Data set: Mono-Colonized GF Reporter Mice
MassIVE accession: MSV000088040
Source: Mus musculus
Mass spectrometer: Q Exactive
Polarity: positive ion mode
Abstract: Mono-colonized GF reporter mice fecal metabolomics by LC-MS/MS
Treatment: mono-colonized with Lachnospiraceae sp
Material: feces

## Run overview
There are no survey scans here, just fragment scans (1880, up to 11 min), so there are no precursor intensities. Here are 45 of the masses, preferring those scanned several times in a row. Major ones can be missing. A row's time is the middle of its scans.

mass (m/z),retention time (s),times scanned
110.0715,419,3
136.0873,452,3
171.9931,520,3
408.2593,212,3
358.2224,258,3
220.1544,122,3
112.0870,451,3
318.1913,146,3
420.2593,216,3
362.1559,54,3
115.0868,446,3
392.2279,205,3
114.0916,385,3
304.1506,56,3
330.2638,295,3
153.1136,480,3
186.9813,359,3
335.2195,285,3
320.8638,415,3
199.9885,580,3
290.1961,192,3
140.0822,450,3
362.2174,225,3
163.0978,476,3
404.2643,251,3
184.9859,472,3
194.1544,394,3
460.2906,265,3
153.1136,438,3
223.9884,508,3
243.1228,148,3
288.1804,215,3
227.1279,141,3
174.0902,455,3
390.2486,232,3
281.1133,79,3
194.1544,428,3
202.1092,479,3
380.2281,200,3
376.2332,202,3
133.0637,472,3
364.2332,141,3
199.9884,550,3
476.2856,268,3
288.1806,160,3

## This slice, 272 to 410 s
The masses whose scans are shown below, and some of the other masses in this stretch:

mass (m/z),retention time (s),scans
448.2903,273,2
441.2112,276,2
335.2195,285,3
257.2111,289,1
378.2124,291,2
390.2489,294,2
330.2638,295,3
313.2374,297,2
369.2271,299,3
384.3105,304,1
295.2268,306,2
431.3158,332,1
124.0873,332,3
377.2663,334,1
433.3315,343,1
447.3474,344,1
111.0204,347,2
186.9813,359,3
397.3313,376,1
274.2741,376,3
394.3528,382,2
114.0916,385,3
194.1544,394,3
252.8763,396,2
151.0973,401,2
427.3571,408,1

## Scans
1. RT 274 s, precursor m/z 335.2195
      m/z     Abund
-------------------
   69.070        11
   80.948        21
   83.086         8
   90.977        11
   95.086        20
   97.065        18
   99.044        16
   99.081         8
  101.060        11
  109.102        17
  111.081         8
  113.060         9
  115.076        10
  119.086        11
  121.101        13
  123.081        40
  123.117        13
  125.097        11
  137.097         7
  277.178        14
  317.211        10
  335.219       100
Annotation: Composition C18H32NaO4+; not identified further. Another ion of the same compound would help confirm this. Confidence 0.98.
Peak assignments:
69.070: C5H9+
83.086: C6H11+
95.086: C7H11+
97.065: C6H9O+
99.044: C5H7O2+
99.081: C6H11O+
101.060: C5H9O2+
109.102: C8H13+
111.081: C7H11O+
113.060: C6H9O2+
115.076: C6H11O2+
119.086: C9H11+
123.117: C9H15+
125.097: C8H13O+
137.097: C9H13O+
277.178: C15H26NaO3+ (loss of C3H6O)
335.219: C18H32NaO4+ precursor

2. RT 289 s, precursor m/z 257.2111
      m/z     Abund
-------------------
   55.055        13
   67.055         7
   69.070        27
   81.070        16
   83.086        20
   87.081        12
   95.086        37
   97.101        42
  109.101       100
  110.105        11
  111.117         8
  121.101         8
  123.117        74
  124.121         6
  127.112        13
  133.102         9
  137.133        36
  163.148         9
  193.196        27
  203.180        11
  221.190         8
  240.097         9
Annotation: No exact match. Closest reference: FA 13:1;O2 ([M+H-H2O]+ 227.1642), shifted by +30.0470 (+C2H6). That gives C15H29O3+. Treat the relationship as a lead only.
Peak assignments:
55.055: C4H7+
67.055: C5H7+
69.070: C5H9+
81.070: C6H9+
83.086: C6H11+
87.081: C5H11O+
95.086: C7H11+
97.101: C7H13+
109.101: C8H13+
111.117: C8H15+
123.117: C9H15+
127.112: C8H15O+
137.133: C10H17+
163.148: C12H19+
193.196: C14H25+ (loss of CH2O2 + H2O)

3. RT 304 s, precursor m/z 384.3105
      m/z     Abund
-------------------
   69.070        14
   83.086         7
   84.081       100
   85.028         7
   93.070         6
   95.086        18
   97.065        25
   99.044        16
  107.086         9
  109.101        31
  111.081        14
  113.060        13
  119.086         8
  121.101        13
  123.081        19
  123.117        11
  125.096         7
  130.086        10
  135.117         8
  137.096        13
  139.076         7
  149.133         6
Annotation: Ion formula probably C22H42NO4+. Confidence 0.66.
Peak assignments:
69.070: C5H9+
83.086: C6H11+
85.028: C4H5O2+
93.070: C7H9+
95.086: C7H11+
97.065: C6H9O+
99.044: C5H7O2+
107.086: C8H11+
109.101: C8H13+
111.081: C7H11O+
113.060: C6H9O2+
119.086: C9H11+
123.117: C9H15+
125.096: C8H13O+
135.117: C10H15+
137.096: C9H13O+
139.076: C8H11O2+
149.133: C11H17+

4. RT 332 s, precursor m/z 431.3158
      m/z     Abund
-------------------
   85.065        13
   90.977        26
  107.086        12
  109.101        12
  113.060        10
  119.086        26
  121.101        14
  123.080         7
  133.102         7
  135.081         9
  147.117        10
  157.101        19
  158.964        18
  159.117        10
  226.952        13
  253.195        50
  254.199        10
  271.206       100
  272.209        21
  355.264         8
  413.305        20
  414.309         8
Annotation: Likely formula C27H42O4 ([M+H]+, ion C27H43O4+). Confidence 0.96.
Peak assignments:
85.065: C5H9O+
107.086: C8H11+
109.101: C8H13+
113.060: C6H9O2+
119.086: C9H11+
133.102: C10H13+
135.081: C9H11O+
147.117: C11H15+
157.101: C12H13+
159.117: C12H15+
253.195: C19H25+
271.206: C19H27O+
355.264: C24H35O2+ (loss of C3H8O2)
413.305: C27H41O3+ (loss of H2O)

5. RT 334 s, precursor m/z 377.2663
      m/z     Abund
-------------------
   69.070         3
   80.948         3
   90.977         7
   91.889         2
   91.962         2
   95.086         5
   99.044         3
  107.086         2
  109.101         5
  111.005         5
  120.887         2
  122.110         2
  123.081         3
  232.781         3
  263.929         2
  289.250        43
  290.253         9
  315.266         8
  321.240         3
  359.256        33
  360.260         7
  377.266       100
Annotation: Likely formula C21H38O4 ([M+Na]+, ion C21H38NaO4+). Confidence 0.98.
Peak assignments:
69.070: C5H9+
95.086: C7H11+
99.044: C5H7O2+
107.086: C8H11+
109.101: C8H13+
111.005: C3H4NaO3+
289.250: C18H34NaO+ (loss of C3H4O3)
315.266: C20H36NaO+ (loss of CH2O3)
321.240: C18H34NaO3+ (loss of C3H4O)
359.256: C21H36NaO3+ (loss of H2O)
377.266: C21H38NaO4+ precursor

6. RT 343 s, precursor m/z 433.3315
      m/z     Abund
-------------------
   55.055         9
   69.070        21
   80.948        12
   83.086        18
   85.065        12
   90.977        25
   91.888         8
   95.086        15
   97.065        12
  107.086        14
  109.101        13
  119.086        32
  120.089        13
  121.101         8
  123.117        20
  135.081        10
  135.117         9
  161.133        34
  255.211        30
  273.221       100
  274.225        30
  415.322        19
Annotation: Composition C27H45O4+; not identified further. Confidence 1.00.
Peak assignments:
55.055: C4H7+
69.070: C5H9+
83.086: C6H11+
85.065: C5H9O+
95.086: C7H11+
97.065: C6H9O+
107.086: C8H11+
109.101: C8H13+
119.086: C9H11+
123.117: C9H15+
135.081: C9H11O+
135.117: C10H15+
161.133: C12H17+
255.211: C19H27+
273.221: C19H29O+
415.322: C27H43O3+ (loss of H2O)

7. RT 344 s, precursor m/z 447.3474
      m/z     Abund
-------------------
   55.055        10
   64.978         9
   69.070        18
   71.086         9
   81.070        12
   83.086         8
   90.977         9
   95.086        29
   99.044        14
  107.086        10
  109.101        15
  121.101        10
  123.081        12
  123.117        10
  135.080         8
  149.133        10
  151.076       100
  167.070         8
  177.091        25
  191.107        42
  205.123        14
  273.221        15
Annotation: Composition C28H47O4+; not identified further. Confidence 0.98.
Peak assignments:
55.055: C4H7+
69.070: C5H9+
71.086: C5H11+
81.070: C6H9+
83.086: C6H11+
95.086: C7H11+
99.044: C5H7O2+
107.086: C8H11+
109.101: C8H13+
123.117: C9H15+
135.080: C9H11O+
149.133: C11H17+
151.076: C9H11O2+
167.070: C9H11O3+
177.091: C11H13O2+
191.107: C12H15O2+
205.123: C13H17O2+
273.221: C19H29O+

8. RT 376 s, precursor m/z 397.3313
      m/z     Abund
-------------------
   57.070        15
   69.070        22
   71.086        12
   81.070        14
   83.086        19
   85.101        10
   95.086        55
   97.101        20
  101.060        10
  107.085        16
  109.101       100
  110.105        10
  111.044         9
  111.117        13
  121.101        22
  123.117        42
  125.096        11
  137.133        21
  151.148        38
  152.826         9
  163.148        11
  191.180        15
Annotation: Likely formula C24H44O4 ([M+H]+, ion C24H45O4+). Confidence 0.81.
Peak assignments:
57.070: C4H9+
69.070: C5H9+
71.086: C5H11+
81.070: C6H9+
83.086: C6H11+
85.101: C6H13+
95.086: C7H11+
97.101: C7H13+
101.060: C5H9O2+
107.085: C8H11+
109.101: C8H13+
111.044: C6H7O2+
111.117: C8H15+
123.117: C9H15+
125.096: C8H13O+
137.133: C10H17+
151.148: C11H19+
163.148: C12H19+
191.180: C14H23+

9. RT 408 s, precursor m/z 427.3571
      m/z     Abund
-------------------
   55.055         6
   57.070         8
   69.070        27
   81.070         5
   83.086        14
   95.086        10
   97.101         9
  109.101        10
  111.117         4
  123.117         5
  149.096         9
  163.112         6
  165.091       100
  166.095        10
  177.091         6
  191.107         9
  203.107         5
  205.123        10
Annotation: Composition C29H47O2+; not identified further. Confidence 0.99.
Peak assignments:
55.055: C4H7+
57.070: C4H9+
69.070: C5H9+
81.070: C6H9+
83.086: C6H11+
95.086: C7H11+
97.101: C7H13+
109.101: C8H13+
111.117: C8H15+
123.117: C9H15+
149.096: C10H13O+
163.112: C11H15O+
165.091: C10H13O2+
177.091: C11H13O2+
191.107: C12H15O2+
203.107: C13H15O2+
205.123: C13H17O2+

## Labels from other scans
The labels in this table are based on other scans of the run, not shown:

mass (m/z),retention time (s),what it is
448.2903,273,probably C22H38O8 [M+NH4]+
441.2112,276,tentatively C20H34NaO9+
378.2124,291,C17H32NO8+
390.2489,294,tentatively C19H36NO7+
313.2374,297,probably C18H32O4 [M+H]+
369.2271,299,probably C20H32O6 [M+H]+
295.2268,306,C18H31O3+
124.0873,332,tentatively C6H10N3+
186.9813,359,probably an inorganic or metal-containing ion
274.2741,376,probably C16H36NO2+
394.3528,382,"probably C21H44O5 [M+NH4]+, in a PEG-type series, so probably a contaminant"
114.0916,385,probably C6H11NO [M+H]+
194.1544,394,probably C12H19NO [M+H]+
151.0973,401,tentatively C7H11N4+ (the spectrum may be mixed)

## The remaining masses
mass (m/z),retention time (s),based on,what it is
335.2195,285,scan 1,probably C18H32NaO4+
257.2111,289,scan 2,C15H29O3+
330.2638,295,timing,probably [M+NH4]+ of the molecule that gives 313.2374 (C18H32O4)
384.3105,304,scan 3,tentatively C22H42NO4+
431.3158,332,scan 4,probably C27H42O4 [M+H]+
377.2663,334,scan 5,probably C21H38O4 [M+Na]+
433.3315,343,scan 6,C27H45O4+
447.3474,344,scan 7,C28H47O4+
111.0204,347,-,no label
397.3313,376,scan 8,probably C24H44O4 [M+H]+
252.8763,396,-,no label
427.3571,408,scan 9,C29H47O2+

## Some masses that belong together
- At 297 s, 2 masses probably come from one molecule, C18H32O4: 313.2374 [M+H]+ and 330.2638 [M+NH4]+.